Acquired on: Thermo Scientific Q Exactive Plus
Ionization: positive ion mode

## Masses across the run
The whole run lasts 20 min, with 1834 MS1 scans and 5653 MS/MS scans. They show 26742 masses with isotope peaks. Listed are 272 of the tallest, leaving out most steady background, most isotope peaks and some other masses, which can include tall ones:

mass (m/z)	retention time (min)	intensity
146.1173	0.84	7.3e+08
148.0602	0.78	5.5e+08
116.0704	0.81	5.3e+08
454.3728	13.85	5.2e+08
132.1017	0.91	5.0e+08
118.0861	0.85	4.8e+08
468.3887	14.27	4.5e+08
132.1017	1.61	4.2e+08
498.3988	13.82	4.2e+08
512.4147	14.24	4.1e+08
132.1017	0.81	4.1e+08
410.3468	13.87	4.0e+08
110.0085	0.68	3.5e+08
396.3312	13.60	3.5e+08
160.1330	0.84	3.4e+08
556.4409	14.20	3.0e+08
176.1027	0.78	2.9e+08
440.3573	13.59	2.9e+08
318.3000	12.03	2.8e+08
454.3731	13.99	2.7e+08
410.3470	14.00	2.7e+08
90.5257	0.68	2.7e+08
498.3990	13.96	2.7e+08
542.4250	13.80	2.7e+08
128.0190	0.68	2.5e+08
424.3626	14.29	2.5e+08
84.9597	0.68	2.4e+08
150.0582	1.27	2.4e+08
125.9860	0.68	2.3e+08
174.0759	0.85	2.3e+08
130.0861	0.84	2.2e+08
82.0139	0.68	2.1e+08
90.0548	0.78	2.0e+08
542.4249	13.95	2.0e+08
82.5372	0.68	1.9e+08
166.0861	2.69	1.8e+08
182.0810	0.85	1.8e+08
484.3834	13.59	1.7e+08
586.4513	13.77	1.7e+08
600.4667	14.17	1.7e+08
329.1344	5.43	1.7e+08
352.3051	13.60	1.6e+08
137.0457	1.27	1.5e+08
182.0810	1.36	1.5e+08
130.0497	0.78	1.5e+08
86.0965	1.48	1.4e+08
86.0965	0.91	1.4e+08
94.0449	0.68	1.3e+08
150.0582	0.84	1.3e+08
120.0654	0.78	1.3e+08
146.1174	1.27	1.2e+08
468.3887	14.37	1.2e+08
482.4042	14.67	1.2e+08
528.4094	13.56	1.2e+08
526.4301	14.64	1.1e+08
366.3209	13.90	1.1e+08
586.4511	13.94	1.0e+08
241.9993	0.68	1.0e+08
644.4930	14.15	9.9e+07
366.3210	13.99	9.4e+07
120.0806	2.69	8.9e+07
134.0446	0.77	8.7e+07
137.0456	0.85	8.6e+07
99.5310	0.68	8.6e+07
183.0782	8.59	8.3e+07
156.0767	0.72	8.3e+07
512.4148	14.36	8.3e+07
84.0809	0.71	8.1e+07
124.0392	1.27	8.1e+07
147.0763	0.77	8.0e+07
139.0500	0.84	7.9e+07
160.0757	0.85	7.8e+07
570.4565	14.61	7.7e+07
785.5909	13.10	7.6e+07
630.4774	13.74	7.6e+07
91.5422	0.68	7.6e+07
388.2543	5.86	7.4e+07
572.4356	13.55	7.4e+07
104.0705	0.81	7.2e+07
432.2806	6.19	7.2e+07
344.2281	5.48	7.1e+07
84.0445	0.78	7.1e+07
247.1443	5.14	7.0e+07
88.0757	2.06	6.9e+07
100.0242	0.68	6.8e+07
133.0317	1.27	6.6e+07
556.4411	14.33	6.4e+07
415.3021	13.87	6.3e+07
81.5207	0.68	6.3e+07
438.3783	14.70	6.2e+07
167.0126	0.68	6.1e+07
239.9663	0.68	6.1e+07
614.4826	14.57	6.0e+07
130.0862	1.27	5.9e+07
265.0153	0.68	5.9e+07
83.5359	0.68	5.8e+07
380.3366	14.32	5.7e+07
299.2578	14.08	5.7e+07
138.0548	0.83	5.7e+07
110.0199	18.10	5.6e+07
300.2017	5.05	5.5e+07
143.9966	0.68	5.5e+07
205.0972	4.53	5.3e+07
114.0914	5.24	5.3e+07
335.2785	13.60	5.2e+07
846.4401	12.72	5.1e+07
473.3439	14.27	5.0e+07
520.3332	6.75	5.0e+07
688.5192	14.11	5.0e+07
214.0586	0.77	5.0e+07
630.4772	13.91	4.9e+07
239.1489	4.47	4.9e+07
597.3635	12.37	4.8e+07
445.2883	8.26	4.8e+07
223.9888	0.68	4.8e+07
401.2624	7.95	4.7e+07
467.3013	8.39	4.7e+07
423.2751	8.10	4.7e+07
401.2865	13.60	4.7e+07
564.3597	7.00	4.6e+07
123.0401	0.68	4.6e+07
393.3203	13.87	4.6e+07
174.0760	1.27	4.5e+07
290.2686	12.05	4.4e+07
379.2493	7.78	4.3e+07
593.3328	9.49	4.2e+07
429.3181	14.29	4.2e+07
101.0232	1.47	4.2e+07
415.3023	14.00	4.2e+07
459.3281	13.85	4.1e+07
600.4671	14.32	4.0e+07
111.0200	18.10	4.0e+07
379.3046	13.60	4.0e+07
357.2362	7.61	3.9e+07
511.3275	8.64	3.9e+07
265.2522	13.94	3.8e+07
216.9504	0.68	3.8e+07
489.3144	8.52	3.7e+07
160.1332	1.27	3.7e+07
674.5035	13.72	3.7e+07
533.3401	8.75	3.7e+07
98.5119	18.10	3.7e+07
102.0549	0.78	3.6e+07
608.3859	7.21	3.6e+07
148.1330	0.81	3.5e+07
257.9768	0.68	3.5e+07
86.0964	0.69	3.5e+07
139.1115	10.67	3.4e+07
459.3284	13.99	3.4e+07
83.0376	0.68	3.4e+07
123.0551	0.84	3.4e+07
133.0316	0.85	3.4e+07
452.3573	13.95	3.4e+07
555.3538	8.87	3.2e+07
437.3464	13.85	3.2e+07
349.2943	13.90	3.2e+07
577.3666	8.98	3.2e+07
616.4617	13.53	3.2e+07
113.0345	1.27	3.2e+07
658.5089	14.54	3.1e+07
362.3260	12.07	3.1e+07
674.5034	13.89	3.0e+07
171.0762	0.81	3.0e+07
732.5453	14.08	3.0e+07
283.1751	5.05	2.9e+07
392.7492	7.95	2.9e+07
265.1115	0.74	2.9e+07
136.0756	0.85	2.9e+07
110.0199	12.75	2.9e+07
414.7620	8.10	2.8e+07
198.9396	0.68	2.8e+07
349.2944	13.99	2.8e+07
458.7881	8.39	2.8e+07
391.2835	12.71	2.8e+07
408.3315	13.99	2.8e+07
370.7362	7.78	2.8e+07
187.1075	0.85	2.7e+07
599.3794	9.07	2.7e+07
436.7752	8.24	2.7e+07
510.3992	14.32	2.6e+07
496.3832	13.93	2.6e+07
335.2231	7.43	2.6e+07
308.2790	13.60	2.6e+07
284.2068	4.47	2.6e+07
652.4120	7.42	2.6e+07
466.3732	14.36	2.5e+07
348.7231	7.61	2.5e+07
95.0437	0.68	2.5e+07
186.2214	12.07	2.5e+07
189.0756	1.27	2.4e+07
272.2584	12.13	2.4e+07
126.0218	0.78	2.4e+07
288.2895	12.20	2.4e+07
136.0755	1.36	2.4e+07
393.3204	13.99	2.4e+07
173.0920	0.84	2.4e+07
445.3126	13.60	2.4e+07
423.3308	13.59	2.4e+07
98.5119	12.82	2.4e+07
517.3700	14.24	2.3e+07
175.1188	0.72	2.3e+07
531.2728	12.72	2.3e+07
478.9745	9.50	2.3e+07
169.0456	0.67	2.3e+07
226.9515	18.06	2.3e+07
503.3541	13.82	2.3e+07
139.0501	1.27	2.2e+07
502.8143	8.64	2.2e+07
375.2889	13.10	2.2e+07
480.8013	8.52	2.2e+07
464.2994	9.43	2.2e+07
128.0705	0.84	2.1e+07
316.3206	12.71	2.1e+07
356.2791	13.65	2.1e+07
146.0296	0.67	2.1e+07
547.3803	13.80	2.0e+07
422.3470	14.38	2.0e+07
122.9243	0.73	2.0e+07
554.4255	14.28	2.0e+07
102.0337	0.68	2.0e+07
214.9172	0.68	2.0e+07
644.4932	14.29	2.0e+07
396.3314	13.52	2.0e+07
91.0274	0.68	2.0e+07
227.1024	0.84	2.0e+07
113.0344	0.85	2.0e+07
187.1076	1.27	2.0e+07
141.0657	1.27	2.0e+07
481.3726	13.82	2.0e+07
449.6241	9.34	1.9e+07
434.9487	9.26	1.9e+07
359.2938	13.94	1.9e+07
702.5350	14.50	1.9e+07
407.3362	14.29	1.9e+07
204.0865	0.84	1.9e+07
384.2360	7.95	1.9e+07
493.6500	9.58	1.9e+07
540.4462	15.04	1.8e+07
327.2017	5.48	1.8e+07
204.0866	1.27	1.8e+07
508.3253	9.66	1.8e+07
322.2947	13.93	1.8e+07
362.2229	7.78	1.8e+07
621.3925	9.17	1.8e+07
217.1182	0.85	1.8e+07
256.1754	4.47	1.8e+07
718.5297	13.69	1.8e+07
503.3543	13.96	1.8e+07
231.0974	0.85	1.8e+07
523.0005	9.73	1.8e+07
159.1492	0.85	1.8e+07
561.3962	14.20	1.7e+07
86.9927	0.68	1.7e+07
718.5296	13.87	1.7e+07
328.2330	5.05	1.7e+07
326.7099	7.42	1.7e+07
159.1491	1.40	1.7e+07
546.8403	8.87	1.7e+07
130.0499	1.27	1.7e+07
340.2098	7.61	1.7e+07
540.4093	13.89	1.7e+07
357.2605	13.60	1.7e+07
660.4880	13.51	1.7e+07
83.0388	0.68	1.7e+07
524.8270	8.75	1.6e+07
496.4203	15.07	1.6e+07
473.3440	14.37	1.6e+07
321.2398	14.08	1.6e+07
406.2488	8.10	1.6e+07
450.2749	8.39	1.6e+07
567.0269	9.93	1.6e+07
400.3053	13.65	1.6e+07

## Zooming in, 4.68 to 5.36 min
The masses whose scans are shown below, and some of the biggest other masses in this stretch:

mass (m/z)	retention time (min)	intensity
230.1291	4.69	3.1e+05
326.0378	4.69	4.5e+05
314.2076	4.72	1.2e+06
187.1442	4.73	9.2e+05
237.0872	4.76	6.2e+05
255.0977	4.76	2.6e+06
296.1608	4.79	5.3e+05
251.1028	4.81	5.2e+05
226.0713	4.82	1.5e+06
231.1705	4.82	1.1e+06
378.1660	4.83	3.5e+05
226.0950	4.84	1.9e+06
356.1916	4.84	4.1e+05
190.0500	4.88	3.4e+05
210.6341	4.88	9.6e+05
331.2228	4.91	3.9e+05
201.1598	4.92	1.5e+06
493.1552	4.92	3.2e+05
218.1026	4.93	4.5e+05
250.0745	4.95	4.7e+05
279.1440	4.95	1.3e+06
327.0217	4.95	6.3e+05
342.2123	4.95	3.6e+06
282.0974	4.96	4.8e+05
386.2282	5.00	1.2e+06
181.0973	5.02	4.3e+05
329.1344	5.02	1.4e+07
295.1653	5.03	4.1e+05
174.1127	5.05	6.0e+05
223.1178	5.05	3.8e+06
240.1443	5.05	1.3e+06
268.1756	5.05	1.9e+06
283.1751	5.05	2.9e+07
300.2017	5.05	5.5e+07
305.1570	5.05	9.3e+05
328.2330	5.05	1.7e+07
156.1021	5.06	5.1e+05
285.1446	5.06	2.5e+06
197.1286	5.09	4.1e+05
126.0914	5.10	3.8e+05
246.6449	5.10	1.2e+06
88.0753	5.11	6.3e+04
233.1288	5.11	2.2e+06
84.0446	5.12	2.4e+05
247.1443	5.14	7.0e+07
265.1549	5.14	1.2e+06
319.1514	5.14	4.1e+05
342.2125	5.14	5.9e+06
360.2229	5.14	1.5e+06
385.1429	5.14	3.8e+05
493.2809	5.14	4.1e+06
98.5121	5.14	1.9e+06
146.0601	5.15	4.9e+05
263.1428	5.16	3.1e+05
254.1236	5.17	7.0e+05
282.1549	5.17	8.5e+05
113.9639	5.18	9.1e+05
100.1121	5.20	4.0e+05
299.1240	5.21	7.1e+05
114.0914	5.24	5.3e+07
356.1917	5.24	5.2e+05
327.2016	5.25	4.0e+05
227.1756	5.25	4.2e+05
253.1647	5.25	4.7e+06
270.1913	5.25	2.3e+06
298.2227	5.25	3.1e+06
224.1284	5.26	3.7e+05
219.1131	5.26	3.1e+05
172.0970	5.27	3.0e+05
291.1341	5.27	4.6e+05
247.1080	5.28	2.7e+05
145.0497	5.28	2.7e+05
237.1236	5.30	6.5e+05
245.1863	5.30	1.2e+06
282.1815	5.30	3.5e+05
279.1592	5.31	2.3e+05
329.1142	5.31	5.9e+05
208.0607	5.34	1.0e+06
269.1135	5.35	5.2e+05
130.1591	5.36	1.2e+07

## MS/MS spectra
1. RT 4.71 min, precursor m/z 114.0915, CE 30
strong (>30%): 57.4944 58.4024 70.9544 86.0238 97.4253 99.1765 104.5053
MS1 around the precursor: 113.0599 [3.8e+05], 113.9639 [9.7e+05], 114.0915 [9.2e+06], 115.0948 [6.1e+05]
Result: Best ion formula, uncertain: C6H12NO+. A better scan would help confirm this. Some main peaks are unassigned, so the spectrum may be mixed.

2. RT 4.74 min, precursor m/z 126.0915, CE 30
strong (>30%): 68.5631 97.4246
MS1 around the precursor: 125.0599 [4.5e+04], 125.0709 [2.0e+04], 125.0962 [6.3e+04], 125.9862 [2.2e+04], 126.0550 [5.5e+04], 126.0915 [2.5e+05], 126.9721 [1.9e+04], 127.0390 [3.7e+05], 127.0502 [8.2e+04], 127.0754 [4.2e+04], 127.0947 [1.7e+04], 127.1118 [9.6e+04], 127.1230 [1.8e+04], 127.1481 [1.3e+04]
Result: Best ion formula, uncertain: C7H12NO+. A better scan would help confirm this. Some main peaks are unassigned, so the spectrum may be mixed.

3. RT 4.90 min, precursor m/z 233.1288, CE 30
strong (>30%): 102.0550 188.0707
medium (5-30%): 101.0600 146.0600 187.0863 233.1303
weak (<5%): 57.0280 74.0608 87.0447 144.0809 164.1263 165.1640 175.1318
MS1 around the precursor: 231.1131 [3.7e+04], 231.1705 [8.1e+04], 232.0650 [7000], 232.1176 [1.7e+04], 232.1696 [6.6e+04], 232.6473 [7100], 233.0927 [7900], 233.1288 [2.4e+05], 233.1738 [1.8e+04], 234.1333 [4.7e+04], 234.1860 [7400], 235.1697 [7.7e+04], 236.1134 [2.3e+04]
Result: Likely 2-(dimethylamino)-3-(1H-indol-3-yl)propanoic acid, CN(C)C(Cc1c[nH]c2ccccc12)C(=O)O (C13H16N2O2, [M+H]+). Estimated probability 0.77. Class: Indoles and derivatives.
Possible structures for C13H16N2O2 [M+H]+ (probability): 2-(dimethylamino)-3-(1H-indol-3-yl)propanoic acid, CN(C)C(Cc1c[nH]c2ccccc12)C(=O)O: 77%; not listed: 23%
Assigned peaks: 101.0600 = C5H9O2+; 102.0550 = C4H8NO2+ (*C(C(=O)O)N(C)C); 144.0809 = C10H10N+ (C3H7NO2 lost); 146.0600 = C9H8NO+ (C4H9NO lost); 187.0863 = C11H11N2O+ (C2H6O lost); 188.0707 = C11H10NO2+ (C2H7N lost); 233.1303 = C13H17N2O2+ precursor

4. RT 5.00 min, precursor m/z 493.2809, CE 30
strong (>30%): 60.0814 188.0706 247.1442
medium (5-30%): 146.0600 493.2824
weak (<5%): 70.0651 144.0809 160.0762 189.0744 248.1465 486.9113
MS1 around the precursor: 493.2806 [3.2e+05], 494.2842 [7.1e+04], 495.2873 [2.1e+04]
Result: The ion is C28H37N4O4+. Estimated probability 0.97.
Assigned peaks: 60.0814 = C3H10N+; 144.0809 = C10H10N+; 146.0600 = C9H8NO+; 188.0706 = C11H10NO2+; 247.1442 = C14H19N2O2+; 493.2824 = C28H37N4O4+ precursor

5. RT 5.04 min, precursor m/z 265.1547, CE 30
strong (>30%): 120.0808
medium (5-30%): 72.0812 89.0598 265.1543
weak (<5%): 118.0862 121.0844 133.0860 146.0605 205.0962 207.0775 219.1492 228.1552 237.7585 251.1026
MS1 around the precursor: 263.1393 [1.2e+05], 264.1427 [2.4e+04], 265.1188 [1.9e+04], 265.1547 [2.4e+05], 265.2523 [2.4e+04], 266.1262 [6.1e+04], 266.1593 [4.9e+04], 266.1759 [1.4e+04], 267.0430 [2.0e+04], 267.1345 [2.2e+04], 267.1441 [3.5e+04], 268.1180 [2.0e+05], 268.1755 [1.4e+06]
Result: Phenylalanylvaline, C14H20N2O3, [M+H]+, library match (level 2). SMILES CC(C)C(NC(=O)C(N)Cc1ccccc1)C(=O)O.
Assigned peaks: 72.0812 = C4H10N+ valine immonium; 118.0862 = C5H12NO2+ (*NC(C(=O)O)C(C)C); 120.0808 = C8H10N+ phenylalanine immonium; 219.1492 = C13H19N2O+ (CH2O2 lost); 265.1543 = C14H21N2O3+ precursor

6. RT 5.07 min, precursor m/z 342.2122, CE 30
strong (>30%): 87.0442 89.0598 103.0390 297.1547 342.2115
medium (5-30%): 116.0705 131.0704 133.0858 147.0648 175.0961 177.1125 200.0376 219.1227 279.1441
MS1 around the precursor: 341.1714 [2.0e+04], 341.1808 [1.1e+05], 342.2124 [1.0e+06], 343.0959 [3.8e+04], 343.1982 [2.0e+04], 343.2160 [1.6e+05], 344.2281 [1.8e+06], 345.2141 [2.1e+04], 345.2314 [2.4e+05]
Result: The ion is C14H32NO8+. Estimated probability 0.94.
Possible structures for C14H28O8 [M+NH4]+ (probability): CCOC(=O)COCCOCCOCCOCCOCCO: 10%; not listed: 90%
Assigned peaks: 87.0442 = C4H7O2+; 89.0598 = C4H9O2+; 103.0390 = C4H7O3+; 131.0704 = C6H11O3+; 147.0648 = C6H11O4+; 175.0961 = C8H15O4+; 177.1125 = C8H17O4+; 279.1441 = C12H23O7+; 297.1547 = C12H25O8+ (C2H7N lost); 342.2115 = C14H32NO8+ precursor

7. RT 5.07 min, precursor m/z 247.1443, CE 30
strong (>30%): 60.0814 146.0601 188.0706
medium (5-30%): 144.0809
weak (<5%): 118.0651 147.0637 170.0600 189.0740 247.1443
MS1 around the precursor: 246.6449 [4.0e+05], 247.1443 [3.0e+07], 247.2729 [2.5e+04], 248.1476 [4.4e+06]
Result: Level 2: Hypaphorine | C14H18N2O2 | [M+H]+ | C[N+](C)(C)C(Cc1c[nH]c2ccccc12)C(=O)[O-].
Assigned peaks: 60.0814 = C3H10N+ protonated trimethylamine; 118.0651 = C8H8N+ (*c1c[nH]c2ccccc12); 144.0809 = C10H10N+; 146.0601 = C9H8NO+; 170.0600 = C11H8NO+; 188.0706 = C11H10NO2+ (C3H9N lost); 247.1443 = C14H19N2O2+ precursor

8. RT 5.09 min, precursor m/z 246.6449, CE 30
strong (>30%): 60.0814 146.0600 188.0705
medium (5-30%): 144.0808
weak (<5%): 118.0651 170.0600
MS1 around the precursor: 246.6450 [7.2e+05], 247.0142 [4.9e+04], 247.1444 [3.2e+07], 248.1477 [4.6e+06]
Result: No confident formula. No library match. The spectrum may be mixed.

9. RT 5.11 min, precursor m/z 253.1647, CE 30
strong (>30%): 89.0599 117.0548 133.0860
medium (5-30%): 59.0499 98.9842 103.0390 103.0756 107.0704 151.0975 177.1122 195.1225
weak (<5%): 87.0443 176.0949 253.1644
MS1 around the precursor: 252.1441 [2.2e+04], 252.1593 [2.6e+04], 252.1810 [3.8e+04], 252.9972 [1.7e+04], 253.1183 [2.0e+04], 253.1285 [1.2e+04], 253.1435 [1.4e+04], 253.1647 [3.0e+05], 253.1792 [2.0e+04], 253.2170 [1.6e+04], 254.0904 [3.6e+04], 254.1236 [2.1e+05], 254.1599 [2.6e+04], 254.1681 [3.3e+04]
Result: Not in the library, but it fragments like Tetraethyleneglycol monobutyl ether (CCCCOCCOCCOCCOCCO) offset by +1.9793 = +O -CH2. Likely C11H24O6, observed as [M+H]+. The formula is firmer than the structure.
Assigned peaks: 59.0499 = C3H7O+; 87.0443 = C4H7O2+; 89.0599 = C4H9O2+; 103.0756 = C5H11O2+; 107.0704 = C4H11O3+; 177.1122 = C8H17O4+ (C3H8O2 lost); 195.1225 = C8H19O5+ (C3H6O lost); 253.1644 = C11H25O6+ precursor

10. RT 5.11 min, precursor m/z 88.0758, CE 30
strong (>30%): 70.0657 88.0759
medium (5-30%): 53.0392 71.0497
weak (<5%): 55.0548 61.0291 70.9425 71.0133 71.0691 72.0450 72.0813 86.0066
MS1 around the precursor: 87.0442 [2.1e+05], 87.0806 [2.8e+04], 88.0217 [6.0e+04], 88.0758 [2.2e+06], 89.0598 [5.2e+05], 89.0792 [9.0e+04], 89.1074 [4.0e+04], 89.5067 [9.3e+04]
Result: The ion is C4H10NO+. May be an in-source fragment. Estimated probability 1.00.
Assigned peaks: 53.0392 = C4H5+ (H2O + NH3 lost); 70.0657 = C4H8N+ (H2O lost); 71.0497 = C4H7O+ (NH3 lost); 88.0759 = C4H10NO+ precursor

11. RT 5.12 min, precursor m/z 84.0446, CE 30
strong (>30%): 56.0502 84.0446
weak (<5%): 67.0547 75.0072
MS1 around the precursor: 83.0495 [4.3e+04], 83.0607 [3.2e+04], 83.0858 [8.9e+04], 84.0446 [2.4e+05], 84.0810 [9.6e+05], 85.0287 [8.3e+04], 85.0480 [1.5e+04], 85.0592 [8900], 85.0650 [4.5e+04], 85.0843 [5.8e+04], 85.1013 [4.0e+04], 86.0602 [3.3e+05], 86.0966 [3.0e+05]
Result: C4H6NO+; most likely C4H5NO as [M+H]+. No structure assigned. A better scan would help confirm this. Estimated probability 0.75. The spectrum may be mixed.
Assigned peaks: 56.0502 = C3H6N+ (CO lost); 84.0446 = C4H6NO+ precursor

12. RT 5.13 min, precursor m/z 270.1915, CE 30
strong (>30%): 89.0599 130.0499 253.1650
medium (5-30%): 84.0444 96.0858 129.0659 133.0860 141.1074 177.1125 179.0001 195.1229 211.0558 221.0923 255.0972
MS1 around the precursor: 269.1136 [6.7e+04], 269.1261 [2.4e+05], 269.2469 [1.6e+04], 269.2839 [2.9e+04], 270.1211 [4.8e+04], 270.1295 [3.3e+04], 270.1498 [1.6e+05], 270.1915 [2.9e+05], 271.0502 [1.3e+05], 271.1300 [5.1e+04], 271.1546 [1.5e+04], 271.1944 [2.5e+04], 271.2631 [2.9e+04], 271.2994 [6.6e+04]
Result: Comes out with scan 9, and the two masses fit one molecule, C11H24O6, as [M+H]+ there and [M+NH4]+ here. That would make the ion C11H28NO6+.
Assigned peaks: 89.0599 = C4H9O2+; 177.1125 = C8H17O4+; 195.1229 = C8H19O5+ (C3H9NO lost); 253.1650 = C11H25O6+ (NH3 lost)

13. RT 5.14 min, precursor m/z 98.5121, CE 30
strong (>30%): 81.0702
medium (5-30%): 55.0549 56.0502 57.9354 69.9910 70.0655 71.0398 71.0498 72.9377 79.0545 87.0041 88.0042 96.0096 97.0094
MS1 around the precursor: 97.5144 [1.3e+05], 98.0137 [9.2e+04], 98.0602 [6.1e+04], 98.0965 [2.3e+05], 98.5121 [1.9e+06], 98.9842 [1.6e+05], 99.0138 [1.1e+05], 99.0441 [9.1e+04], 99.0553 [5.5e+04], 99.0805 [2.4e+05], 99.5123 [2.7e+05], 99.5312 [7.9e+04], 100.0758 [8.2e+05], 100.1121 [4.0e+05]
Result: No confident formula. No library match.

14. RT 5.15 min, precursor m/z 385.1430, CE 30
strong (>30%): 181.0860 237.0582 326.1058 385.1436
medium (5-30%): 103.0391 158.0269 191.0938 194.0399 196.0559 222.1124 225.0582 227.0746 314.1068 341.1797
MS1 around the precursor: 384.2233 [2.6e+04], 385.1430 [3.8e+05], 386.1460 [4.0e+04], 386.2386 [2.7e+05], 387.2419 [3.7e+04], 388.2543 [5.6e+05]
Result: C17H25N2O6S+; most likely C17H24N2O6S as [M+H]+. No structure assigned. Estimated probability 0.71.
Assigned peaks: 103.0391 = C4H7O3+; 158.0269 = C6H8NO2S+; 181.0860 = C10H13O3+; 194.0399 = C10H10O2S+•; 222.1124 = C12H16NO3+; 225.0582 = C11H13O3S+; 227.0746 = C11H15O3S+; 237.0582 = C12H13O3S+; 314.1068 = C14H20NO5S+ (C3H5NO lost); 326.1058 = C15H20NO5S+ (C2H5NO lost); 385.1436 = C17H25N2O6S+ precursor

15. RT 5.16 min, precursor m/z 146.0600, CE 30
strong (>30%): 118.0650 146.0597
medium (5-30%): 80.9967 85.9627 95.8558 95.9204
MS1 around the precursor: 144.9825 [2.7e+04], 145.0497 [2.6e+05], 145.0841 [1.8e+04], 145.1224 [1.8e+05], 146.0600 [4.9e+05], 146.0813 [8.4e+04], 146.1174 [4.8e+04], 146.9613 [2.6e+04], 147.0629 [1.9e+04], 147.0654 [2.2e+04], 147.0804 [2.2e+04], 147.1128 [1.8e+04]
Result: Appears at about the same time as scan 7, whose fragments include this mass, so it may be a piece broken off in the ion source. Going by this scan only: The ion is C9H8NO+. Estimated probability 0.92.
Assigned peaks: 118.0650 = C8H8N+ (CO lost); 146.0597 = C9H8NO+ precursor

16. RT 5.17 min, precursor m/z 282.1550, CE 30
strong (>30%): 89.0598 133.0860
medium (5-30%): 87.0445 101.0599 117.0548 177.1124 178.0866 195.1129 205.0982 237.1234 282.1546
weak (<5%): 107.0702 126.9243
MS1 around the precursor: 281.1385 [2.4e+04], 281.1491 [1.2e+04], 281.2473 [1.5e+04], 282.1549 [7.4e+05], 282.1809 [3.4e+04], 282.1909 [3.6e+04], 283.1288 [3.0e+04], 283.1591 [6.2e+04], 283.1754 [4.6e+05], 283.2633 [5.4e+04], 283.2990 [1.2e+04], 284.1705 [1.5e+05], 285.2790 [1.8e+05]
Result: The ion is C11H24NO7+. Estimated probability 0.93.
Assigned peaks: 87.0445 = C4H7O2+; 89.0598 = C4H9O2+; 101.0599 = C5H9O2+; 107.0702 = C4H11O3+; 117.0548 = C5H9O3+; 177.1124 = C8H17O4+; 178.0866 = C10H12NO2+; 282.1546 = C11H24NO7+ precursor

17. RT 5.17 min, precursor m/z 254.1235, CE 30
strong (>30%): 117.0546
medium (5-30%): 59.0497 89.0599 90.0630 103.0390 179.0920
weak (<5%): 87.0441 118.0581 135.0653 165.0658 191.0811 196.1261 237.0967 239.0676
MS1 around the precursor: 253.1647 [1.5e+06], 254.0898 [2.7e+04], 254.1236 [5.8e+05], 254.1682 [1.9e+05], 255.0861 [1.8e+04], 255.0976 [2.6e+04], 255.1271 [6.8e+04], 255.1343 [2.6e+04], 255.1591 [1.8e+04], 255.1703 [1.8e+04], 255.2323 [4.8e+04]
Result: C9H20NO7+; most likely C9H16O7 as [M+NH4]+. No structure assigned. Estimated probability 0.97. Class: Carboxylic acids and derivatives.
Assigned peaks: 59.0497 = C3H7O+; 89.0599 = C4H9O2+; 103.0390 = C4H7O3+; 117.0546 = C5H9O3+; 179.0920 = C7H15O5+ (C2H5NO2 lost); 237.0967 = C9H17O7+ (NH3 lost)

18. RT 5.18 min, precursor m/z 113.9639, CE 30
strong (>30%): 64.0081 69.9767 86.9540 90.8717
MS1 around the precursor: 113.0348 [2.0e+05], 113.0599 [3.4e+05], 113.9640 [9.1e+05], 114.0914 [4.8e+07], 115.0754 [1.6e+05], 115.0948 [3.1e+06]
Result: Reads as inorganic or metal-containing ion. Estimated probability 0.65. The spectrum may be mixed.

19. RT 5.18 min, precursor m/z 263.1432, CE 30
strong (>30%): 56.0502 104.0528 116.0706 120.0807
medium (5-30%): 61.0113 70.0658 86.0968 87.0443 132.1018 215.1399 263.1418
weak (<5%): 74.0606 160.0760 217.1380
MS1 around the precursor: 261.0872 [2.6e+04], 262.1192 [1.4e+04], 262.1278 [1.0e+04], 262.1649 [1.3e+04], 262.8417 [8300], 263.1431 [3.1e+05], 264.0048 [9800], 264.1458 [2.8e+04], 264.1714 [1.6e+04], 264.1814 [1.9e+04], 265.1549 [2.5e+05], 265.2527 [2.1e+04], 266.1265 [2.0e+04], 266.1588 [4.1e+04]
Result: C11H23N2O3S+; most likely C11H22N2O3S as [M+H]+. No structure assigned. Estimated probability 0.95. Class: Carboxylic acids and derivatives.
Assigned peaks: 56.0502 = C3H6N+; 61.0113 = C2H5S+; 70.0658 = C4H8N+; 74.0606 = C3H8NO+; 86.0968 = C5H12N+; 87.0443 = C4H7O2+; 104.0528 = C4H10NS+; 116.0706 = C5H10NO2+; 120.0807 = C8H10N+; 132.1018 = C6H14NO2+; 215.1399 = C10H19N2O3+ (CH4S lost); 263.1418 = C11H23N2O3S+ precursor

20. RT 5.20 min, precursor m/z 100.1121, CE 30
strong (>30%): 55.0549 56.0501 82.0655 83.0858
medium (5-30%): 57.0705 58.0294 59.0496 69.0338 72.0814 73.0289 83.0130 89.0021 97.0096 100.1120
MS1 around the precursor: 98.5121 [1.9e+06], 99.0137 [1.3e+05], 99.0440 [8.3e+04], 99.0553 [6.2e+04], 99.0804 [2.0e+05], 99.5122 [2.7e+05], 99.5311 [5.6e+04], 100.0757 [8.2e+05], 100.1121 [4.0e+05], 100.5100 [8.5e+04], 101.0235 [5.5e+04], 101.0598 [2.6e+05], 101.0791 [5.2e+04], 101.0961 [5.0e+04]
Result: C6H14N+; most likely C6H13N as [M+H]+. No structure assigned. Estimated probability 0.98.
Possible structures for C6H13N [M+H]+ (probability): Cyclohexylamine, NC1CCCCC1: 44%; not listed: 56%
Assigned peaks: 55.0549 = C4H7+ (C2H7N lost); 56.0501 = C3H6N+ (C3H8 lost); 57.0705 = C4H9+ (C2H5N lost); 72.0814 = C4H10N+ (C2H4 lost); 83.0858 = C6H11+ (NH3 lost); 100.1120 = C6H14N+ precursor

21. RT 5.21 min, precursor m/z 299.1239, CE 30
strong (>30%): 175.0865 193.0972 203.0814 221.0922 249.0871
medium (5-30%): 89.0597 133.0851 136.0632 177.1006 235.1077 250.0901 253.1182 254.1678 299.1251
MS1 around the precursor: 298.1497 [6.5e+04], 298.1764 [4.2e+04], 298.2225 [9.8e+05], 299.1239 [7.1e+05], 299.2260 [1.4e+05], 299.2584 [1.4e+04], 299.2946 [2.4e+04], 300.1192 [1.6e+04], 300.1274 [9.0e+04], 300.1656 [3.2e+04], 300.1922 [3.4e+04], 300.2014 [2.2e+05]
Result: C13H19N2O6+; most likely C13H18N2O6 as [M+H]+. No structure assigned. Estimated probability 0.96.
Assigned peaks: 89.0597 = C4H9O2+; 175.0865 = C10H11N2O+; 193.0972 = C10H13N2O2+; 203.0814 = C11H11N2O2+; 221.0922 = C11H13N2O3+ (C2H6O3 lost); 235.1077 = C12H15N2O3+ (CH2O2 + H2O lost); 249.0871 = C12H13N2O4+; 253.1182 = C12H17N2O4+ (CH2O2 lost); 299.1251 = C13H19N2O6+ precursor

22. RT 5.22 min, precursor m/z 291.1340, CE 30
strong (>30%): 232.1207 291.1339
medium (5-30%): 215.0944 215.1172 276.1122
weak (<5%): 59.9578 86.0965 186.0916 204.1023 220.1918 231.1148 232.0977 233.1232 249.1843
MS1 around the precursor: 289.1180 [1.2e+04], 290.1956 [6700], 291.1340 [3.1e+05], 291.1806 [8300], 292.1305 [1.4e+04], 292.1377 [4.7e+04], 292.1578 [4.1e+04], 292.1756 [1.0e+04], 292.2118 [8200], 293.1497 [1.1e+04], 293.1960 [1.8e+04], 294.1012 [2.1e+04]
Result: Best ion formula, uncertain: C15H19N2O4+. Estimated probability 0.89.
Assigned peaks: 204.1023 = C12H14NO2+ (C3H5NO2 lost); 215.1172 = C13H15N2O+ (C2H4O3 lost); 232.0977 = C13H14NO3+ (C2H5NO lost); 232.1207 = C13H16N2O2+•; 291.1339 = C15H19N2O4+ precursor

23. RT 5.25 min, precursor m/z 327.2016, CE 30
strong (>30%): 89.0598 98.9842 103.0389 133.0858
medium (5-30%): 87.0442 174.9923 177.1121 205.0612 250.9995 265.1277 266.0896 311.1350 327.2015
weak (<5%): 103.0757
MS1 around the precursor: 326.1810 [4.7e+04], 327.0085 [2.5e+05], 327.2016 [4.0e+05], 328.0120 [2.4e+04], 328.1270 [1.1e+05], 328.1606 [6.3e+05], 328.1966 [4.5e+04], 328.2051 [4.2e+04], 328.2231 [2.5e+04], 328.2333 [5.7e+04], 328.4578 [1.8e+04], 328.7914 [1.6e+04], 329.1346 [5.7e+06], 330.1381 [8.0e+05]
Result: [M+H]+ of C14H30O8: heptaethylene glycol, OCCOCCOCCOCCOCCOCCOCCO. Estimated probability 0.92.
Possible structures for C14H30O8 [M+H]+ (probability): heptaethylene glycol, OCCOCCOCCOCCOCCOCCOCCO: 92%; not listed: 8%
Assigned peaks: 87.0442 = C4H7O2+; 89.0598 = C4H9O2+ (*CCOCCO); 103.0389 = C4H7O3+; 103.0757 = C5H11O2+; 177.1121 = C8H17O4+ (*CCOCCOCCOCCO); 265.1277 = C11H21O7+; 327.2015 = C14H31O8+ precursor

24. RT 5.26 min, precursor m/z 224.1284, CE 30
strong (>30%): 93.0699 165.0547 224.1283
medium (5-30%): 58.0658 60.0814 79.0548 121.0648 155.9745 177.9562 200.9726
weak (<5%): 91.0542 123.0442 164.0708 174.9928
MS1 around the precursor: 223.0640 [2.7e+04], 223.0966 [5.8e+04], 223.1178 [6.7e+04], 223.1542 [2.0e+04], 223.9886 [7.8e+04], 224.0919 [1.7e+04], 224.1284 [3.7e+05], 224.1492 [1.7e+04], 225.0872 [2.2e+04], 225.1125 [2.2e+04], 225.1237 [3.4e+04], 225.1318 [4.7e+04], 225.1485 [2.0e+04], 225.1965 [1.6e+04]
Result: The ion is C12H18NO3+. Estimated probability 1.00.
Assigned peaks: 58.0658 = C3H8N+; 60.0814 = C3H10N+; 79.0548 = C6H7+; 91.0542 = C7H7+; 93.0699 = C7H9+; 121.0648 = C8H9O+; 123.0442 = C7H7O2+; 164.0708 = C9H10NO2+ (C3H8O lost); 165.0547 = C9H9O3+ (C3H9N lost); 224.1283 = C12H18NO3+ precursor

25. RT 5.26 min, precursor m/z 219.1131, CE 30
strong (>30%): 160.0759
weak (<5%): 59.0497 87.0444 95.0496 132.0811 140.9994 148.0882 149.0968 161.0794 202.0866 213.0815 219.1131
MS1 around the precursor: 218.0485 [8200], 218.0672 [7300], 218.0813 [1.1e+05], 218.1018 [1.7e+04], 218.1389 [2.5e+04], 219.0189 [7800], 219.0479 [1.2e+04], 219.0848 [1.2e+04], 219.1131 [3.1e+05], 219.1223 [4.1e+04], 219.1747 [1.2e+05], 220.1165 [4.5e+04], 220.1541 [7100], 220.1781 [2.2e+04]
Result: The ion is C12H15N2O2+. Estimated probability 1.00. Class: Indoles and derivatives.
Assigned peaks: 160.0759 = C10H10NO+ (C2H5NO lost); 219.1131 = C12H15N2O2+ precursor

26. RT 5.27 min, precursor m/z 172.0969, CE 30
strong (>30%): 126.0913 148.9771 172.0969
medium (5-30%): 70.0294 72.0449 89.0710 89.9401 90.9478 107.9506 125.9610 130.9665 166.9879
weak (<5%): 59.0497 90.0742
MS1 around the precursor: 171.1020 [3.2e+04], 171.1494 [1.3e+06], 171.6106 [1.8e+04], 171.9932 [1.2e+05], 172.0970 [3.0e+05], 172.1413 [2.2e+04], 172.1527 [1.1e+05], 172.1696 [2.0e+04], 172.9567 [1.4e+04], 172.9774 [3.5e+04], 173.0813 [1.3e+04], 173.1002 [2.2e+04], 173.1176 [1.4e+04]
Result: Best ion formula, uncertain: C8H14NO3+. This ion alone may not settle the call. Estimated probability 0.71. The spectrum may be mixed.
Assigned peaks: 59.0497 = C3H7O+; 70.0294 = C3H4NO+; 72.0449 = C3H6NO+; 126.0913 = C7H12NO+ (CH2O2 lost); 172.0969 = C8H14NO3+ precursor

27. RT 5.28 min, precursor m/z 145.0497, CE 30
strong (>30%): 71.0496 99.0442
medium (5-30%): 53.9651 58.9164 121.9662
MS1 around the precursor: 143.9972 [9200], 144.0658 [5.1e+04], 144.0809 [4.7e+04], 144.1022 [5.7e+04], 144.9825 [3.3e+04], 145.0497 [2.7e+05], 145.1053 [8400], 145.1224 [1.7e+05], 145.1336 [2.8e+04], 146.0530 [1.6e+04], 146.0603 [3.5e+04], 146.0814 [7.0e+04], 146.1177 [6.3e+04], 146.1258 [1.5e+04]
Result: The ion is C6H9O4+. Estimated probability 1.00.
Assigned peaks: 71.0496 = C4H7O+ (C2H2O3 lost); 99.0442 = C5H7O2+ (CH2O2 lost)

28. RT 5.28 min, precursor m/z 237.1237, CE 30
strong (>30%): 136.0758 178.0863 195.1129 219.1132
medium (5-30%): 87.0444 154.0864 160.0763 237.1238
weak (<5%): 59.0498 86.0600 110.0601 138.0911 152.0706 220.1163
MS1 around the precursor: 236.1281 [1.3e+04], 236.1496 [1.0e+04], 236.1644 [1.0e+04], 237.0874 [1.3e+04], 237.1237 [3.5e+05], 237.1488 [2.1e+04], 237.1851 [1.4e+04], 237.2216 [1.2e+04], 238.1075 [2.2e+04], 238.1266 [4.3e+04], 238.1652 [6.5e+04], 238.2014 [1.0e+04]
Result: The ion is C12H17N2O3+. Estimated probability 0.99.
Assigned peaks: 59.0498 = C3H7O+; 86.0600 = C4H8NO+; 87.0444 = C4H7O2+; 110.0601 = C6H8NO+; 136.0758 = C8H10NO+; 152.0706 = C8H10NO2+ (C4H7NO lost); 154.0864 = C8H12NO2+ (C4H5NO lost); 160.0763 = C10H10NO+ (C2H7NO2 lost); 178.0863 = C10H12NO2+ (C2H5NO lost); 195.1129 = C10H15N2O2+ (C2H2O lost); 219.1132 = C12H15N2O2+ (H2O lost); 237.1238 = C12H17N2O3+ precursor

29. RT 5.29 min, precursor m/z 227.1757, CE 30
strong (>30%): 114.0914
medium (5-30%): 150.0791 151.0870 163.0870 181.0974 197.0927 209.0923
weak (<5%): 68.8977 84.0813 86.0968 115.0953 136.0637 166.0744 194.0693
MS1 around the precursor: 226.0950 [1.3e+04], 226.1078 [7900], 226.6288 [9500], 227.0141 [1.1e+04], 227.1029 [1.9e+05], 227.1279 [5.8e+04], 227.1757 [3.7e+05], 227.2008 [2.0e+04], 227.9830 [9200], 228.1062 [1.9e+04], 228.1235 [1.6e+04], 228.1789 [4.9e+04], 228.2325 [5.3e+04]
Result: Best ion formula, uncertain: C12H23N2O2+. Estimated probability 0.75.
Assigned peaks: 114.0914 = C6H12NO+

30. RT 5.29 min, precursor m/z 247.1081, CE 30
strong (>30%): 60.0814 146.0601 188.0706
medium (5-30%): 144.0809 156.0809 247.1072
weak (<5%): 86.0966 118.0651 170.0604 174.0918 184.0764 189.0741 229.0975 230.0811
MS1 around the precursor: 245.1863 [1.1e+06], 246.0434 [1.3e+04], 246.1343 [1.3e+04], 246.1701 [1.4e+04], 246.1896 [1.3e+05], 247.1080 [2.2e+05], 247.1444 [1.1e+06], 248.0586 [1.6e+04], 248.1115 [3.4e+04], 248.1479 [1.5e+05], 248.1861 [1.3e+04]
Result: C13H15N2O3+; most likely C13H14N2O3 as [M+H]+. No structure assigned. Estimated probability 0.80. The spectrum may be mixed.
Assigned peaks: 60.0814 = C3H10N+; 118.0651 = C8H8N+; 144.0809 = C10H10N+; 146.0601 = C9H8NO+; 156.0809 = C11H10N+ (C2H5NO3 lost); 170.0604 = C11H8NO+ (C2H7NO2 lost); 188.0706 = C11H10NO2+ (C2H5NO lost); 230.0811 = C13H12NO3+ (NH3 lost); 247.1072 = C13H15N2O3+ precursor

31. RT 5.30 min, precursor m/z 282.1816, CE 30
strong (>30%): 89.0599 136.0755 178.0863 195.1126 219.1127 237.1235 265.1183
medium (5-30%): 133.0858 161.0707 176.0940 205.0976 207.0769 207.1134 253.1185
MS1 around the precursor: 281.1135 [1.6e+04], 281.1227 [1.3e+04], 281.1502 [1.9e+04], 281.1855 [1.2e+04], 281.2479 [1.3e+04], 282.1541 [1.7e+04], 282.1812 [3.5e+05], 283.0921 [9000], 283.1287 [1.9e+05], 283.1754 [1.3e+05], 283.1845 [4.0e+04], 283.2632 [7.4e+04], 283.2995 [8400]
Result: The ion is C14H24N3O3+. A better scan would help confirm this. Estimated probability 0.97.
Assigned peaks: 136.0755 = C8H10NO+; 176.0940 = C10H12N2O+•; 178.0863 = C10H12NO2+; 195.1126 = C10H15N2O2+ (C4H9NO lost); 205.0976 = C11H13N2O2+; 207.1134 = C11H15N2O2+ (C3H9NO lost); 219.1127 = C12H15N2O2+; 237.1235 = C12H17N2O3+ (C2H7N lost)

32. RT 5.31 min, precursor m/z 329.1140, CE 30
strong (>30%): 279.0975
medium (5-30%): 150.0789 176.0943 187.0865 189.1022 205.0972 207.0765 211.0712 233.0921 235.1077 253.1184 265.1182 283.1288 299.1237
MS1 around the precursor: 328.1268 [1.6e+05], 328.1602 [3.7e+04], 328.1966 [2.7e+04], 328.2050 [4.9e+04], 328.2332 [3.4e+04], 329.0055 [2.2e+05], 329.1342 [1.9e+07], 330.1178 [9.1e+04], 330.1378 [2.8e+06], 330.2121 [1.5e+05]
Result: Formula candidates: C17H17N2O5+, score 0.20. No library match. The spectrum may be mixed.

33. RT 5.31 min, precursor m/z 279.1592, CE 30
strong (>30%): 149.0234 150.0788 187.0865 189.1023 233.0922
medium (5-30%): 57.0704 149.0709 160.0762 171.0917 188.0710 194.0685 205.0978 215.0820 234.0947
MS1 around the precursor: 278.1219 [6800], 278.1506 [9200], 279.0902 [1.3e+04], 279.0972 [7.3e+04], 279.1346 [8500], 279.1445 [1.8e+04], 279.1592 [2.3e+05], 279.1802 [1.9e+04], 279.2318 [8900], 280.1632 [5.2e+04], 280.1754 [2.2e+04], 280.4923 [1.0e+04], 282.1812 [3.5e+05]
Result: Best ion formula, uncertain: C16H23O4+.

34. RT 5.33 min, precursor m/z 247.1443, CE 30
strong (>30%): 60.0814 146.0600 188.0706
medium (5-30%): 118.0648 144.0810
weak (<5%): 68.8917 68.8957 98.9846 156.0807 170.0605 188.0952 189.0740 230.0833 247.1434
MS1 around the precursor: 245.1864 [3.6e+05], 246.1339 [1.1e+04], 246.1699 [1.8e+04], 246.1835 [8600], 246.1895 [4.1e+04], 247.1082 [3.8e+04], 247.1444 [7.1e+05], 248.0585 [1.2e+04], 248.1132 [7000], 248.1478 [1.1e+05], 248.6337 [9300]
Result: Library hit: Hypaphorine; C14H18N2O2; [M+H]+; C[N+](C)(C)C(Cc1c[nH]c2ccccc12)C(=O)[O-].
Assigned peaks: 60.0814 = C3H10N+ protonated trimethylamine; 118.0648 = C8H8N+ (*c1c[nH]c2ccccc12); 144.0810 = C10H10N+; 146.0600 = C9H8NO+; 170.0605 = C11H8NO+; 188.0706 = C11H10NO2+ (C3H9N lost); 247.1434 = C14H19N2O2+ precursor

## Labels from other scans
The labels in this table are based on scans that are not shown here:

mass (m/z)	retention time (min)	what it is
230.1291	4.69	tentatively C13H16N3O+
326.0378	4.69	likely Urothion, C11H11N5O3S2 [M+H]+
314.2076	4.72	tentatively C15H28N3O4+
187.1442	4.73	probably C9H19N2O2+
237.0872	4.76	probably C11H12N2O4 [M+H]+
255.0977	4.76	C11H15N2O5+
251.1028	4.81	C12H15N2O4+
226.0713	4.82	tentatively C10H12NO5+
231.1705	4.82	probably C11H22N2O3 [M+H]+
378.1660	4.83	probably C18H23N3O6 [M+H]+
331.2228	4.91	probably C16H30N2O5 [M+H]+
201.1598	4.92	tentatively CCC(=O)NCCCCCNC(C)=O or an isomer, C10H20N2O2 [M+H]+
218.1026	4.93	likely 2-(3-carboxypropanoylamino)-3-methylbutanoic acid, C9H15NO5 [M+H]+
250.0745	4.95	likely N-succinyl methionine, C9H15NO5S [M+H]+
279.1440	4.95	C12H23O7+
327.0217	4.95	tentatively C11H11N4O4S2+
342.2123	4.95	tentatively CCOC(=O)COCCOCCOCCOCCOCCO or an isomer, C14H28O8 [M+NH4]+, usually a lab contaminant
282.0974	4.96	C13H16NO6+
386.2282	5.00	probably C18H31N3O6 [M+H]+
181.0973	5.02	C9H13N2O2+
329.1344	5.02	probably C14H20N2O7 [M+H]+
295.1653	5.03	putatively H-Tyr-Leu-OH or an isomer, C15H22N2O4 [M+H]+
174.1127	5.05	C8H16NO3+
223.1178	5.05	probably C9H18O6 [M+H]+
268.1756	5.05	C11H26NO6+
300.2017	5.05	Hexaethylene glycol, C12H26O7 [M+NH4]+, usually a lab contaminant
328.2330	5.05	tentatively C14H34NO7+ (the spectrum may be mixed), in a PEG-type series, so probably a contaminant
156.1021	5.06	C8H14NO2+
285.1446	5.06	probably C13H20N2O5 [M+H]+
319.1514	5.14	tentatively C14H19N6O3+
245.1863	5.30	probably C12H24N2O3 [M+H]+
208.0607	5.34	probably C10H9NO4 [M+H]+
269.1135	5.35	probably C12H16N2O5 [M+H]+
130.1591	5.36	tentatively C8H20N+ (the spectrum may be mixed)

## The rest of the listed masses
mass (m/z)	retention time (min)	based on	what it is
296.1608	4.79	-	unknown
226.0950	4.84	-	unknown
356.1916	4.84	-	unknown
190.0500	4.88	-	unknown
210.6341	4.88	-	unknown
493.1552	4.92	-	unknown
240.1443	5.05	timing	probably [M+NH4]+ of the molecule that gives 223.1178 (C9H18O6)
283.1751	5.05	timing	probably [M+H]+ of the molecule that gives 300.2017 (Hexaethylene glycol), usually a lab contaminant
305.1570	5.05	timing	probably [M+Na]+ of the molecule that gives 300.2017 (Hexaethylene glycol), usually a lab contaminant
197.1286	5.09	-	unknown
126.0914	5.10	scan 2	tentatively C7H12NO+ (the spectrum may be mixed)
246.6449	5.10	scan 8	unknown
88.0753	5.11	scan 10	C4H10NO+
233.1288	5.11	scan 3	likely 2-(dimethylamino)-3-(1H-indol-3-yl)propanoic acid, C13H16N2O2 [M+H]+
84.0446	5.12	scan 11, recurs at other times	probably C4H5NO [M+H]+ (the spectrum may be mixed) (perhaps background, or a peak's tail)
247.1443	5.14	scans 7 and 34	putatively Hypaphorine, C14H18N2O2 [M+H]+
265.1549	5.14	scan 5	putatively Phenylalanylvaline, C14H20N2O3 [M+H]+
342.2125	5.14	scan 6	C14H32NO8+
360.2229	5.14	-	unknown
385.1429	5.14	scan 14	probably C17H24N2O6S [M+H]+
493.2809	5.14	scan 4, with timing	probably [2M+H]+ of the molecule that gives 247.1443 (putatively Hypaphorine)
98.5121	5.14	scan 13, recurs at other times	unknown (perhaps background, or a peak's tail)
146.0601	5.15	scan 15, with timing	C9H8NO+, probably an in-source fragment of the molecule that gives 247.1443 (putatively Hypaphorine)
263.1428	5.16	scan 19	probably C11H22N2O3S [M+H]+
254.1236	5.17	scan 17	probably C9H16O7 [M+NH4]+
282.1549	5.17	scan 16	C11H24NO7+
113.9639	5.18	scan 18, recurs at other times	probably an inorganic or metal-containing ion (perhaps background, or a peak's tail)
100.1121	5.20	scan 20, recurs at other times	probably C6H13N [M+H]+ (perhaps background, or a peak's tail)
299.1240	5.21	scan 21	probably C13H18N2O6 [M+H]+
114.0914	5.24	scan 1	tentatively C6H12NO+ (the spectrum may be mixed)
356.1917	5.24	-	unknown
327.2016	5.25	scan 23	heptaethylene glycol, C14H30O8 [M+H]+, usually a lab contaminant
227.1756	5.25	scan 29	tentatively C12H23N2O2+
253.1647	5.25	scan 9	probably C11H24O6 [M+H]+
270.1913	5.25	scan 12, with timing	probably [M+NH4]+ of the molecule that gives 253.1647 (C11H24O6)
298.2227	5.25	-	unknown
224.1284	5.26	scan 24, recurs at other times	C12H18NO3+ (perhaps background, or a peak's tail)
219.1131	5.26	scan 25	C12H15N2O2+
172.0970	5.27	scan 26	tentatively C8H14NO3+ (the spectrum may be mixed)
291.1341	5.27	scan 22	tentatively C15H19N2O4+
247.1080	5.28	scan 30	probably C13H14N2O3 [M+H]+ (the spectrum may be mixed)
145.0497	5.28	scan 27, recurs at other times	C6H9O4+ (perhaps background, or a peak's tail)
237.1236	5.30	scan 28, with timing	C12H17N2O3+, probably an in-source fragment of the molecule that gives 282.1815 (C14H24N3O3+)
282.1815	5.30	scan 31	probably C14H24N3O3+
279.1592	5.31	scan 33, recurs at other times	tentatively C16H23O4+ (perhaps background, or a peak's tail)
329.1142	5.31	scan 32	unknown

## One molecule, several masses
- At 5.05 min, 3 masses probably come from one molecule, Hexaethylene glycol (C12H26O7), usually a lab contaminant: 300.2017 [M+NH4]+, 283.1751 [M+H]+ and 305.1570 [M+Na]+.
- At 5.05 min, 2 masses probably come from one molecule, C9H18O6: 223.1178 [M+H]+ and 240.1443 [M+NH4]+.
- At 5.14 min, 3 masses probably come from one molecule, putatively Hypaphorine (C14H18N2O2): 247.1443 [M+H]+, 493.2809 [2M+H]+ and 146.0601 fragment.
- At 5.25 min, 2 masses probably come from one molecule, C11H24O6: 253.1647 [M+H]+ and 270.1913 [M+NH4]+.